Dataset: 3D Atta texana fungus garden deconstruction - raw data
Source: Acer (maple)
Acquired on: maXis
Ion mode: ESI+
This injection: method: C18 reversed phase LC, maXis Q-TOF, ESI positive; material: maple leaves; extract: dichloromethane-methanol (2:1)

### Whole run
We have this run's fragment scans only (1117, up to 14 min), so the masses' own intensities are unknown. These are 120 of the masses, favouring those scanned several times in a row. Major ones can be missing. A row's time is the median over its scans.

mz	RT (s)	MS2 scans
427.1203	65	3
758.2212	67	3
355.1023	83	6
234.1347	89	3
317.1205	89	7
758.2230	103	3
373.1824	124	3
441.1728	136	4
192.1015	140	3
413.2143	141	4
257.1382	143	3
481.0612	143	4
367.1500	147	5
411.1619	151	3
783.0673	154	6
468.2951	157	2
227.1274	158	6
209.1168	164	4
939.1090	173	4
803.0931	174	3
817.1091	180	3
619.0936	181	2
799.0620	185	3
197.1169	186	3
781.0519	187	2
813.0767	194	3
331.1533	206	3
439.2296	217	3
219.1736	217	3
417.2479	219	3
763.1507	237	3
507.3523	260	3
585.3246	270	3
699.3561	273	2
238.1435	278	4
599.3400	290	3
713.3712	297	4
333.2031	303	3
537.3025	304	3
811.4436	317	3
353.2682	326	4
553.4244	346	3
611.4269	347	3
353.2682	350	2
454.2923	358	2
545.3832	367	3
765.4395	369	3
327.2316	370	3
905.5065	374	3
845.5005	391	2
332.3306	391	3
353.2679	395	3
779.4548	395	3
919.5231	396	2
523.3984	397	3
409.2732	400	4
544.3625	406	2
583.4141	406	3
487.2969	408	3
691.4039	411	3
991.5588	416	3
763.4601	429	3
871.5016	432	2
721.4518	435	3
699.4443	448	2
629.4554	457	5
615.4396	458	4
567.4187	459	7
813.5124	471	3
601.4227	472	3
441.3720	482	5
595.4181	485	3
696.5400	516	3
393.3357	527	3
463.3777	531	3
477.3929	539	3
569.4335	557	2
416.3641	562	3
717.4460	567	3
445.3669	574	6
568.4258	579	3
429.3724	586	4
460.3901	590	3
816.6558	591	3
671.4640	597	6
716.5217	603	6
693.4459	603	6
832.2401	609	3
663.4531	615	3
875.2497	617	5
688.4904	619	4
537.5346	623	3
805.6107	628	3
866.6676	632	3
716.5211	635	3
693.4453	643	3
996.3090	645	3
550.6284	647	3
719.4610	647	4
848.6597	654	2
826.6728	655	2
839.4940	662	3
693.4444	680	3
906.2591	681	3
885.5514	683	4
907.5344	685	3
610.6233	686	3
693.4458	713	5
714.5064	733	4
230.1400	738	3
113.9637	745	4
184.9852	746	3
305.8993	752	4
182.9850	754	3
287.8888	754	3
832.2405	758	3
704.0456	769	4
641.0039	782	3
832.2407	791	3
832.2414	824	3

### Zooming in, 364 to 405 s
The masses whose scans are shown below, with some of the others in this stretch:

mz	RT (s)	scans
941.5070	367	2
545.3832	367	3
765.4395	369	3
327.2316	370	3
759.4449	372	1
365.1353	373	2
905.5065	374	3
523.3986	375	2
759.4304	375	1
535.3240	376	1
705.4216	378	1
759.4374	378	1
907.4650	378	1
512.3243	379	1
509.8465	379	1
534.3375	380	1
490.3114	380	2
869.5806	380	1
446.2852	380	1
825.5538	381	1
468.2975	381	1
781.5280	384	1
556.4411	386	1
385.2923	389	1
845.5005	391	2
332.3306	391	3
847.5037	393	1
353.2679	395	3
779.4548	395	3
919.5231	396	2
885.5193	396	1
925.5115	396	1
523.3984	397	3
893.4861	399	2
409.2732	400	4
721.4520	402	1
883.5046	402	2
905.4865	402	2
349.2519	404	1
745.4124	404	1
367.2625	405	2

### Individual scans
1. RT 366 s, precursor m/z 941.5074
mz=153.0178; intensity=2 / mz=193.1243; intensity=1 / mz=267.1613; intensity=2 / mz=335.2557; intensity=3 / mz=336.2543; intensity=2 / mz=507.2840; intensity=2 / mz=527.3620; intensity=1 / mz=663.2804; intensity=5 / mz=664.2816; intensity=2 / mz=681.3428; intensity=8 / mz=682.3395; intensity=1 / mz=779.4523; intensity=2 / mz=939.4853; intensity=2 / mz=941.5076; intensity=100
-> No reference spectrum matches. Formula: undetermined. Mass differences fit C6H10O5 to 779.4523.

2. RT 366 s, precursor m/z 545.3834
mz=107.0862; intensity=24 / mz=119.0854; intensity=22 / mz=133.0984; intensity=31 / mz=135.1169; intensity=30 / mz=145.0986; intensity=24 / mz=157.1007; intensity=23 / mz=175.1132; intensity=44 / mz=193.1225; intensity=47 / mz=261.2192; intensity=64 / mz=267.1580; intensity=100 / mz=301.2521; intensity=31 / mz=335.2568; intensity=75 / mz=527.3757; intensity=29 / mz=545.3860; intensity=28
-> Ion formula probably C33H53O6+. A better scan would help confirm this.

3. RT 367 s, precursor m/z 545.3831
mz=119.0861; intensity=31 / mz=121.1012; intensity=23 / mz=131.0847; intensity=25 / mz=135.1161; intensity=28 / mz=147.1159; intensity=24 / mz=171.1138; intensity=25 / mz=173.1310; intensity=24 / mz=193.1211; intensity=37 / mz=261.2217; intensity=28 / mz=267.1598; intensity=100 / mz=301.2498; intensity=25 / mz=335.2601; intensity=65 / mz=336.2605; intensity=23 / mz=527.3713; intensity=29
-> Ion formula probably C33H53O6+. A better scan would help confirm this.

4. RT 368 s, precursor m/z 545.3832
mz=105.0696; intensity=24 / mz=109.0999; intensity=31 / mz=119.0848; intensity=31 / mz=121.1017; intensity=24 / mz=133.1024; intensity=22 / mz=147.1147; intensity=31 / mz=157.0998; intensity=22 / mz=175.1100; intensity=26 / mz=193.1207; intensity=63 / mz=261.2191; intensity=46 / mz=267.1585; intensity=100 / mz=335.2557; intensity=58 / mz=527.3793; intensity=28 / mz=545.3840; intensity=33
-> Ion formula probably C33H53O6+. A better scan would help confirm this.

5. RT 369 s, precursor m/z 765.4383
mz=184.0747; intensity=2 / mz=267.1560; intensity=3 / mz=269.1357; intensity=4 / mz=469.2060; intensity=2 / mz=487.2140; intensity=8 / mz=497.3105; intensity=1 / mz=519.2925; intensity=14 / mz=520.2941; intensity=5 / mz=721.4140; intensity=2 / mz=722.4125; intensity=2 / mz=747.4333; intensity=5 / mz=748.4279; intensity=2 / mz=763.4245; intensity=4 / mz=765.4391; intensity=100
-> Ion C39H66NaO13+, likely [M+Na]+ of C39H66O13; structure open.
Annotated peaks:
765.4391 C39H66NaO13+ precursor
497.3105 C27H45O8+
487.2140 C21H36NaO11+
269.1357 C12H22NaO5+
267.1560 C13H24NaO4+

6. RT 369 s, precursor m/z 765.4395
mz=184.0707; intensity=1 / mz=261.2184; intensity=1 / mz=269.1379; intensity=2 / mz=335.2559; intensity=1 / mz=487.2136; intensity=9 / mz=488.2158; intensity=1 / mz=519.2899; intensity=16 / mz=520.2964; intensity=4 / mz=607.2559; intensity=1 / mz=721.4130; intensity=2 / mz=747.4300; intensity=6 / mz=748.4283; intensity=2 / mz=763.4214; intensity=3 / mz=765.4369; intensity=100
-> Ion C39H66NaO13+, likely [M+Na]+ of C39H66O13; structure open.
Annotated peaks:
765.4369 C39H66NaO13+ precursor
747.4300 C39H64NaO12+
519.2899 C27H44NaO8+
487.2136 C21H36NaO11+
335.2559 C19H36NaO3+
269.1379 C14H21O5+
261.2184 C16H30NaO+

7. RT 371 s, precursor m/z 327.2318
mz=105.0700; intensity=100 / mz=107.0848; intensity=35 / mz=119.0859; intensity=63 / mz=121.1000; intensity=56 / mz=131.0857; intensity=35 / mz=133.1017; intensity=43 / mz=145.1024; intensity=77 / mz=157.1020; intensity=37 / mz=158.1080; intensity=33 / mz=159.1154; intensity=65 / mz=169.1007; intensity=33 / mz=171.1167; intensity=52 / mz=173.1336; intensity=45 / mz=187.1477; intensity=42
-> Composition C22H31O2+; not identified further.

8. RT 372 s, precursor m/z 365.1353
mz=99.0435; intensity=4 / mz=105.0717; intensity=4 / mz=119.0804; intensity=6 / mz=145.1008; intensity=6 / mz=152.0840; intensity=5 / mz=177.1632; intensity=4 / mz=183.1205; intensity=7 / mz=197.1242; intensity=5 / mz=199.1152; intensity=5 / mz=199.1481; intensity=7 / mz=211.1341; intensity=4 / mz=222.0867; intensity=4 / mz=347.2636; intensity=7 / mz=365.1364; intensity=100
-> Ion formula probably C20H22NaO5+.

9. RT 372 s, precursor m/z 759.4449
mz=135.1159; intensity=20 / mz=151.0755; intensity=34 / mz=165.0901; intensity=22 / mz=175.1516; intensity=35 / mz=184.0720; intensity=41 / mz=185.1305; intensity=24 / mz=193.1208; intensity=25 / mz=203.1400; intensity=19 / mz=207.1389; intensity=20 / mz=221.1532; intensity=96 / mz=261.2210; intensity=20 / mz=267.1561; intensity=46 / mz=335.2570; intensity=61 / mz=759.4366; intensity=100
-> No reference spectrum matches. Formula: undetermined. Low-mass fragments fit 151.0755 C9H11O2+, 135.1159 C10H15+.

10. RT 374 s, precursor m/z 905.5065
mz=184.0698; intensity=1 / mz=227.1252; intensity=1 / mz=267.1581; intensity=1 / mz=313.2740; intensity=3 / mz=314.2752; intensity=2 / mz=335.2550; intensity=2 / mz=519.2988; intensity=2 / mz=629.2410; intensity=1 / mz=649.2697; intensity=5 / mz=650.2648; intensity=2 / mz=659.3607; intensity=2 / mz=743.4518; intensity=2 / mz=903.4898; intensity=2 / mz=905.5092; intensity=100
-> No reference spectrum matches. Formula: undetermined. Mass differences fit C6H10O5 to 743.4518.

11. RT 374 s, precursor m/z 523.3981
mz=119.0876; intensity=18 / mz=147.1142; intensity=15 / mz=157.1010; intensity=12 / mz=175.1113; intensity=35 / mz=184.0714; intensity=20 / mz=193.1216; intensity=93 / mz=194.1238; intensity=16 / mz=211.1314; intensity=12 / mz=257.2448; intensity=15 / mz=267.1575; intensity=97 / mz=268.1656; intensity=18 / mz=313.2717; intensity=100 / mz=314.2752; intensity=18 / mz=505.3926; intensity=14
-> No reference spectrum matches. Formula: undetermined. Low-mass fragments fit 157.1010 C12H13+.

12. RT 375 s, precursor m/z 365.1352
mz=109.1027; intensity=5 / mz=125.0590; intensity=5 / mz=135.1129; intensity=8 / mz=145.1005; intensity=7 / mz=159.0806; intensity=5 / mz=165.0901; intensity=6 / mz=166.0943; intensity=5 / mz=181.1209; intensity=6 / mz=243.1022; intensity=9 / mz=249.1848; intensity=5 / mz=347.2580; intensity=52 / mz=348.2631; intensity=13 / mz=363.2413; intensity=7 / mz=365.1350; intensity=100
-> Ion formula probably C20H22NaO5+.

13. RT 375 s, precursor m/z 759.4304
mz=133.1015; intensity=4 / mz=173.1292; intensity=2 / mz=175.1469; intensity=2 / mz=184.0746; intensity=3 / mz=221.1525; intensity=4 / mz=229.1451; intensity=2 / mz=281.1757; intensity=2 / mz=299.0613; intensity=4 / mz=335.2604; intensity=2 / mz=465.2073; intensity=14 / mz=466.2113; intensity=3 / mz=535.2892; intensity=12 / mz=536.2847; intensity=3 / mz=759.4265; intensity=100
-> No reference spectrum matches. Formula: undetermined. Low-mass fragments fit 133.1015 C10H13+.

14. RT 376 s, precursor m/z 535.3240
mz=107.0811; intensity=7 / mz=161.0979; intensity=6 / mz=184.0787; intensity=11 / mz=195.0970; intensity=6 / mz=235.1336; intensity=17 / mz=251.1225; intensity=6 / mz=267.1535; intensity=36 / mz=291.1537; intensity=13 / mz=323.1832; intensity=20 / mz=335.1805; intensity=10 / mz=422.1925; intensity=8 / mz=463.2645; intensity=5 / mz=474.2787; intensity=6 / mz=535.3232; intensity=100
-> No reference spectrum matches. Formula: undetermined. Low-mass fragments fit 107.0811 C3H11N2O2+.

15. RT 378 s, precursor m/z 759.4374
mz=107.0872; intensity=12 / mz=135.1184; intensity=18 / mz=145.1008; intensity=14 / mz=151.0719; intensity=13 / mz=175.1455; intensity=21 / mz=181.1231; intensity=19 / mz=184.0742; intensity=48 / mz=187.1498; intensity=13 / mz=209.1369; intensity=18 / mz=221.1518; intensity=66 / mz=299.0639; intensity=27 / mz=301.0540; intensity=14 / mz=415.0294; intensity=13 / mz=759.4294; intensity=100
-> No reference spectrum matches. Formula: undetermined. Low-mass fragments fit 145.1008 C11H13+.

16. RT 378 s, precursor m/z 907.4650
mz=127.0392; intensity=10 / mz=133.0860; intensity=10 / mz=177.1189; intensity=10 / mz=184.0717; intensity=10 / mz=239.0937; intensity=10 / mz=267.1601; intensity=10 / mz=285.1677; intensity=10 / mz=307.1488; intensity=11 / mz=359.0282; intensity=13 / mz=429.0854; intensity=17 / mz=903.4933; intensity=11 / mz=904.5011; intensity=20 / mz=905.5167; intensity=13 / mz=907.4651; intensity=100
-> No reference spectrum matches. Formula: undetermined. Low-mass fragments fit 133.0860 C6H13O3+, 127.0392 C6H7O3+. Often a marker: 133.0860 (polyethylene glycol unit); isomers are possible.

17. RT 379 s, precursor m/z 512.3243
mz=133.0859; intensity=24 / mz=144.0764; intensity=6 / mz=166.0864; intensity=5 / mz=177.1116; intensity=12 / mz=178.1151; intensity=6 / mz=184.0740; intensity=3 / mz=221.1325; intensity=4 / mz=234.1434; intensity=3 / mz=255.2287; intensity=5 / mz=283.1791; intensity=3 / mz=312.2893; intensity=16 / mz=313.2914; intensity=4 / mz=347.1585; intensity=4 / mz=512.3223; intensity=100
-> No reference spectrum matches. Formula: undetermined. Low-mass fragments fit 144.0764 C5H10N3O2+, 133.0859 C6H13O3+. Often a marker: 133.0859 (polyethylene glycol unit); isomers are possible.

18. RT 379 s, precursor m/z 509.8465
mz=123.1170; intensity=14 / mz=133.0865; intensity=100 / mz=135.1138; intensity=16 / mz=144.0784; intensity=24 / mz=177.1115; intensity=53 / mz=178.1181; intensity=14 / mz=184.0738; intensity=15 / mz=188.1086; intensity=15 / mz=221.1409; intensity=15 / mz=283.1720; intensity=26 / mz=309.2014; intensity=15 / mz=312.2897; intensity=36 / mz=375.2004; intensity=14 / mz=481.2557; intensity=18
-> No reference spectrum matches. Formula: undetermined. Low-mass fragments fit 133.0865 C6H13O3+, 123.1170 C9H15+. Often a marker: 133.0865 (polyethylene glycol unit); isomers are possible.

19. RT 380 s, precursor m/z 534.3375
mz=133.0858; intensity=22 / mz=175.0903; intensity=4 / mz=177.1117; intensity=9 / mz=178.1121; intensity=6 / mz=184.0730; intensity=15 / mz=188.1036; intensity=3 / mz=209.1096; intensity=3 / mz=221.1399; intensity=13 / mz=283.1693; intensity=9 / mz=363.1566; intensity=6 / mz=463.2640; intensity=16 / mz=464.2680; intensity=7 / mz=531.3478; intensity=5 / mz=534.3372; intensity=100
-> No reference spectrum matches. Formula: undetermined. Low-mass fragments fit 133.0858 C6H13O3+. Often a marker: 133.0858 (polyethylene glycol unit); isomers are possible.

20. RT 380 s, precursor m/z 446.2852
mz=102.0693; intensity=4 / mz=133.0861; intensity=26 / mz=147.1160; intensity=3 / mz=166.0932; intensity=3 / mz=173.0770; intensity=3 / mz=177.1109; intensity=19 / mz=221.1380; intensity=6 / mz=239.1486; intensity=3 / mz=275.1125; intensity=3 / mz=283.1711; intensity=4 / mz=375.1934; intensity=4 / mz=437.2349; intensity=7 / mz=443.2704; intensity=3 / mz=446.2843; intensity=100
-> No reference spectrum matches. Formula: undetermined. Low-mass fragments fit 147.1160 C11H15+, 133.0861 C6H13O3+. Often a marker: 133.0861 (polyethylene glycol unit); isomers are possible.

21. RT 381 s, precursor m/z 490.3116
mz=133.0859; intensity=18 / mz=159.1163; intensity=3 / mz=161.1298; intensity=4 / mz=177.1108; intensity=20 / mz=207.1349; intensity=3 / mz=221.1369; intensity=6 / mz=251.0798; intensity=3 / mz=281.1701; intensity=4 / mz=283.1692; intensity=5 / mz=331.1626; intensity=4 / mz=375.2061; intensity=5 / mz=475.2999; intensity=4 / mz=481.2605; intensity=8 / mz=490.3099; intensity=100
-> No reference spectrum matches. Formula: undetermined. Low-mass fragments fit 159.1163 C12H15+, 133.0859 C6H13O3+. Often a marker: 133.0859 (polyethylene glycol unit); isomers are possible.

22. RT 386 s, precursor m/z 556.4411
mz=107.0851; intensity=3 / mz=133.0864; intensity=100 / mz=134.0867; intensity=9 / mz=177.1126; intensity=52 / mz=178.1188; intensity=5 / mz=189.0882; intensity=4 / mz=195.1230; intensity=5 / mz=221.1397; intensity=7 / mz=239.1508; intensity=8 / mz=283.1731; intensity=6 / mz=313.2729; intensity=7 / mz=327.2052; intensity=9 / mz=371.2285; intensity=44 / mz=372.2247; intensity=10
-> Tentatively Octaethylene glycol monododecyl ether, CCCCCCCCCCCCOCCOCCOCCOCCOCCOCCOCCOCCO or a related isomer (C28H58O9, [M+NH4]+). Likely class: Organooxygen compounds.
Annotated peaks:
371.2285 C16H35O9+
195.1230 C8H19O5+
177.1126 C8H17O4+
133.0864 C6H13O3+

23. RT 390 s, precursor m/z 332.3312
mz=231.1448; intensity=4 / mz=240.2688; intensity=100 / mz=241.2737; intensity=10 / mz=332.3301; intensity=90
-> Tentatively Benzyl-dimethyl-tetradecylammonium, CCCCCCCCCCCCCC[N+](C)(C)Cc1ccccc1 or a related isomer (C23H42N, [M]+).
Annotated peaks:
332.3301 C23H42N+ precursor
240.2688 C16H34N+

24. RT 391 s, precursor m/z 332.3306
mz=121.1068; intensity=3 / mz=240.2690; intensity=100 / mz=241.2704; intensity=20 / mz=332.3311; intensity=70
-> Benzyl-dimethyl-tetradecylammonium, CCCCCCCCCCCCCC[N+](C)(C)Cc1ccccc1 or a close isomer (C23H42N, [M]+). A better scan would help confirm this.
Possible structures for C23H42N [M]+ (probability):
Benzyl-dimethyl-tetradecylammonium, CCCCCCCCCCCCCC[N+](C)(C)Cc1ccccc1, p=42%
something else, p=58%
Annotated peaks:
332.3311 C23H42N+ precursor
240.2690 C16H34N+

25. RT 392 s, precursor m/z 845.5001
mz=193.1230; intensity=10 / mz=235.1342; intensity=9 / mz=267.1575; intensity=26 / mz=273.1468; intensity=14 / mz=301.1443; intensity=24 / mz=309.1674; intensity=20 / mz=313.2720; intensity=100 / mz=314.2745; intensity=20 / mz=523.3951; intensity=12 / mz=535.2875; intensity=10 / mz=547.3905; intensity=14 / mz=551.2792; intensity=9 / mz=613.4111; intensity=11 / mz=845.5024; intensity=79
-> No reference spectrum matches. Formula: undetermined.

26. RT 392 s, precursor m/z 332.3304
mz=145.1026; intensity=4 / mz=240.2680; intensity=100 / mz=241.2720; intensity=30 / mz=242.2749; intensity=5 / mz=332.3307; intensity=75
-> Benzyl-dimethyl-tetradecylammonium, CCCCCCCCCCCCCC[N+](C)(C)Cc1ccccc1 or a close isomer (C23H42N, [M]+). A better scan would help confirm this.
Possible structures for C23H42N [M]+ (probability):
Benzyl-dimethyl-tetradecylammonium, CCCCCCCCCCCCCC[N+](C)(C)Cc1ccccc1, p=42%
something else, p=58%
Annotated peaks:
332.3307 C23H42N+ precursor
240.2680 C16H34N+

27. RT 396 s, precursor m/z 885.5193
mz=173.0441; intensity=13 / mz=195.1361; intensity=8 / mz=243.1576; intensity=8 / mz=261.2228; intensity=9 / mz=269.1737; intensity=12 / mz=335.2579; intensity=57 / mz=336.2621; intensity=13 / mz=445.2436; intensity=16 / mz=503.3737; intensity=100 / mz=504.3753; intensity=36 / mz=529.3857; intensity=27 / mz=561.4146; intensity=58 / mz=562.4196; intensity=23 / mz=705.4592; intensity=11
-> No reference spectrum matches. Formula: undetermined. Mass differences fit C12H20O10 to 561.4146.

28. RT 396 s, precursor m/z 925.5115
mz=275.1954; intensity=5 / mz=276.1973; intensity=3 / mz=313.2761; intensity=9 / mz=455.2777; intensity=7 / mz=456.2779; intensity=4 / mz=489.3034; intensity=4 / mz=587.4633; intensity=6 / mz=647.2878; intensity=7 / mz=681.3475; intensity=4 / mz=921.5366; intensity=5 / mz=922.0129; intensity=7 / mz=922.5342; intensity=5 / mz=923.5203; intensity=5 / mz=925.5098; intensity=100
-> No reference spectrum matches. Formula: undetermined.

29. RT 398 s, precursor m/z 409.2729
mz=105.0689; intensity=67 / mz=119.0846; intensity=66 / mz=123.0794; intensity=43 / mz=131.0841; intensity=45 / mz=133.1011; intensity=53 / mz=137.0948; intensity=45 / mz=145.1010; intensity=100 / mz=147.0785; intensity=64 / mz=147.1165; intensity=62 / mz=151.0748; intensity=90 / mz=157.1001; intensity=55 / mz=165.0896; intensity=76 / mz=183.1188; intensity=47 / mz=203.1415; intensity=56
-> Ion formula probably C27H37O3+. A better scan would help confirm this.
Annotated peaks:
157.1001 C12H13+
151.0748 C9H11O2+
147.1165 C11H15+
145.1010 C11H13+
133.1011 C10H13+
123.0794 C8H11O+
119.0846 C9H11+
105.0689 C8H9+

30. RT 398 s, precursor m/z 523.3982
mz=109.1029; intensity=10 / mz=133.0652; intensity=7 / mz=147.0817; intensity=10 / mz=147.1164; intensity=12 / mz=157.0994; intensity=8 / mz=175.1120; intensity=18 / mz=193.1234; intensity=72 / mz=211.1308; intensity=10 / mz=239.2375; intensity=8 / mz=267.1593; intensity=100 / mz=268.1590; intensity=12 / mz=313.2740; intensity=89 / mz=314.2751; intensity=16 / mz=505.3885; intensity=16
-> Ion formula probably C31H55O6+.
Annotated peaks:
505.3885 C31H53O5+
313.2740 C19H37O3+
267.1593 C15H23O4+
239.2375 C16H31O+
175.1120 C12H15O+
147.1164 C11H15+
133.0652 C9H9O+

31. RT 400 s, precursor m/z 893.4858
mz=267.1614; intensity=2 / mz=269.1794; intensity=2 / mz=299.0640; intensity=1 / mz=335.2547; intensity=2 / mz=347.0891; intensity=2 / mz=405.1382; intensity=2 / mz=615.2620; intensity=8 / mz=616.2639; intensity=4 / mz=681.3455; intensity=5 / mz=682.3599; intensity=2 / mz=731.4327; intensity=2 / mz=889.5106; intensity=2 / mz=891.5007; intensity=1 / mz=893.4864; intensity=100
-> Ion formula probably C45H74NaO16+. A better scan would help confirm this.
Annotated peaks:
893.4864 C45H74NaO16+ precursor
731.4327 C39H64NaO11+
335.2547 C19H36NaO3+

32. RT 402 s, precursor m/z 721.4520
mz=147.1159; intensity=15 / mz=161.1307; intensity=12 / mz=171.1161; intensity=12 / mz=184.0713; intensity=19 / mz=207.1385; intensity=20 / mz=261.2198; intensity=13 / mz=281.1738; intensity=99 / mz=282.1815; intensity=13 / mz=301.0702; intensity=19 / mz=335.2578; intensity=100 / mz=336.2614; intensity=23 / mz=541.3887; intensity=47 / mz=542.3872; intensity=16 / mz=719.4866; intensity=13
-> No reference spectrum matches. Formula: undetermined. Mass differences fit C6H12O6 to 541.3887. Low-mass fragments fit 171.1161 C13H15+, 147.1159 C11H15+.

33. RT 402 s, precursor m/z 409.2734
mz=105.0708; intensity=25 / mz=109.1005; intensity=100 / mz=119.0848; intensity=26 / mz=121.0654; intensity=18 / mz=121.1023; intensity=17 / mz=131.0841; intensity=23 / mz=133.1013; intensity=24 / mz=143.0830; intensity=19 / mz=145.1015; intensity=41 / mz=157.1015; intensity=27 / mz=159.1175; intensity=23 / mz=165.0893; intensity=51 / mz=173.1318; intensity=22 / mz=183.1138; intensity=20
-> Composition C27H37O3+; not identified further. Likely class: Prenol lipids.
Possible structures for C27H36O3 [M+H]+ (probability):
CC(C=CC=O)=CC=CC=C(C)C=CC=C(C)C=CC(=O)C1(C)CC(O)CC1(C)C, p=39%
CC(=O)CCCC(C)(C)C(=O)C=CC(C)=CC=CC(C)=CC=CC=C(C)C=CC=O, p=4%
something else, p=57%
Annotated peaks:
173.1318 C13H17+
159.1175 C12H15+
157.1015 C12H13+
145.1015 C11H13+
133.1013 C10H13+
121.0654 C8H9O+
119.0848 C9H11+
109.1005 C8H13+

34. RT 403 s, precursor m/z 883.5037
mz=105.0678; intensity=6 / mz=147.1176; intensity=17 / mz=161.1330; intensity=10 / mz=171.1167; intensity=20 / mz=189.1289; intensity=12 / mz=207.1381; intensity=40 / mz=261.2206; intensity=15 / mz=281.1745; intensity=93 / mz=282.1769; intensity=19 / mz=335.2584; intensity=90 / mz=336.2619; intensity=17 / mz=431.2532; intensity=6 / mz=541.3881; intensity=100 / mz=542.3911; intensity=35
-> Ion C46H75O16+, likely [M+H]+ of C46H74O16; structure open.
Annotated peaks:
541.3881 C34H53O5+
335.2584 C21H35O3+
281.1745 C16H25O4+
261.2206 C18H29O+
207.1381 C13H19O2+
171.1167 C13H15+
161.1330 C12H17+
147.1176 C11H15+

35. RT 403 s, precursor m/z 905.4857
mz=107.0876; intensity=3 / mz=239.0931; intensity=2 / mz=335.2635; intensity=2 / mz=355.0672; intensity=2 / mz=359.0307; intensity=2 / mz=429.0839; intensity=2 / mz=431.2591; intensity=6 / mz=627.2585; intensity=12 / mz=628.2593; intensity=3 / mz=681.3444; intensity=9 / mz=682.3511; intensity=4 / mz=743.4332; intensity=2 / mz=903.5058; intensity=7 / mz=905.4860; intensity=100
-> Comes out with scan 34, and the two masses fit one molecule, C46H74O16, as [M+H]+ there and [M+Na]+ here. That would make the ion C46H74NaO16+.
Annotated peaks:
905.4860 C46H74NaO16+ precursor
743.4332 C40H64NaO11+
682.3511 C33H55NaO13+•
627.2585 C28H44NaO14+
429.0839 C12H22NaO15+
355.0672 C15H15O10+

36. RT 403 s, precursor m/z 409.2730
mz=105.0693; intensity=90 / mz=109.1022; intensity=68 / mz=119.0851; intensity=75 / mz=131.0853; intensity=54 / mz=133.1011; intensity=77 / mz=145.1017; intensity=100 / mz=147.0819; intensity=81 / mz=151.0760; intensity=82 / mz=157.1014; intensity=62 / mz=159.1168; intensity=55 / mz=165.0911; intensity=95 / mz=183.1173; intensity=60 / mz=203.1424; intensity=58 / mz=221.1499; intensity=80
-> Composition C27H37O3+; not identified further.
Annotated peaks:
203.1424 C14H19O+
183.1173 C14H15+
165.0911 C10H13O2+
159.1168 C12H15+
157.1014 C12H13+
151.0760 C9H11O2+
145.1017 C11H13+
133.1011 C10H13+
131.0853 C10H11+
119.0851 C9H11+
105.0693 C8H9+

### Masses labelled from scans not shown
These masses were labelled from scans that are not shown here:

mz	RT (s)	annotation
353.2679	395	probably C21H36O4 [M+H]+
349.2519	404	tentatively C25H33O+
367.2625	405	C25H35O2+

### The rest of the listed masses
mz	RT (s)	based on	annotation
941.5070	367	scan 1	unassigned
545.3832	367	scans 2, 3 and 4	tentatively C33H53O6+
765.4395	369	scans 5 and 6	probably C39H66O13 [M+Na]+
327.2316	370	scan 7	probably C22H31O2+
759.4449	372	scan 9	unassigned
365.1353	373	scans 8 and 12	tentatively C20H22NaO5+
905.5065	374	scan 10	unassigned
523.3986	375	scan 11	unassigned
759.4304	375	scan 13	unassigned
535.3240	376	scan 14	unassigned
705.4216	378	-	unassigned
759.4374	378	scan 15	unassigned
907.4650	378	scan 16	unassigned
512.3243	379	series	likely a PEG-type polymer or detergent, one of a series with steps of C2H4O
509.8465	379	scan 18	unassigned
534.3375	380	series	likely a PEG-type polymer or detergent, one of a series with steps of C2H4O
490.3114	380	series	likely a PEG-type polymer or detergent, one of a series with steps of C2H4O
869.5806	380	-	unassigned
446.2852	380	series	likely a PEG-type polymer or detergent, one of a series with steps of C2H4O
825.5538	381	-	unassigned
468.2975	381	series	likely a PEG-type polymer or detergent, one of a series with steps of C2H4O
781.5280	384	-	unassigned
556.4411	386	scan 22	tentatively Octaethylene glycol monododecyl ether or an isomer, C28H58O9 [M+NH4]+, usually a lab contaminant
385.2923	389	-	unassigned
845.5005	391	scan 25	unassigned
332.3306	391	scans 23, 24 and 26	likely Benzyl-dimethyl-tetradecylammonium or an isomer, C23H42N [M]+, usually a lab contaminant
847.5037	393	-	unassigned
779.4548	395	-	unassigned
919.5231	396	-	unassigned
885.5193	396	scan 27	unassigned
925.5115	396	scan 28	unassigned
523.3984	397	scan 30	tentatively C31H55O6+
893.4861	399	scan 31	tentatively C45H74NaO16+
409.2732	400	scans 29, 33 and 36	tentatively C27H37O3+
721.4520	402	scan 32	unassigned
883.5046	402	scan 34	probably C46H74O16 [M+H]+
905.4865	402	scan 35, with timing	probably [M+Na]+ of the molecule that gives 883.5046 (C46H74O16)
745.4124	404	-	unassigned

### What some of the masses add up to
- At 402 s, 2 masses probably come from one molecule, C46H74O16: 883.5046 [M+H]+ and 905.4865 [M+Na]+.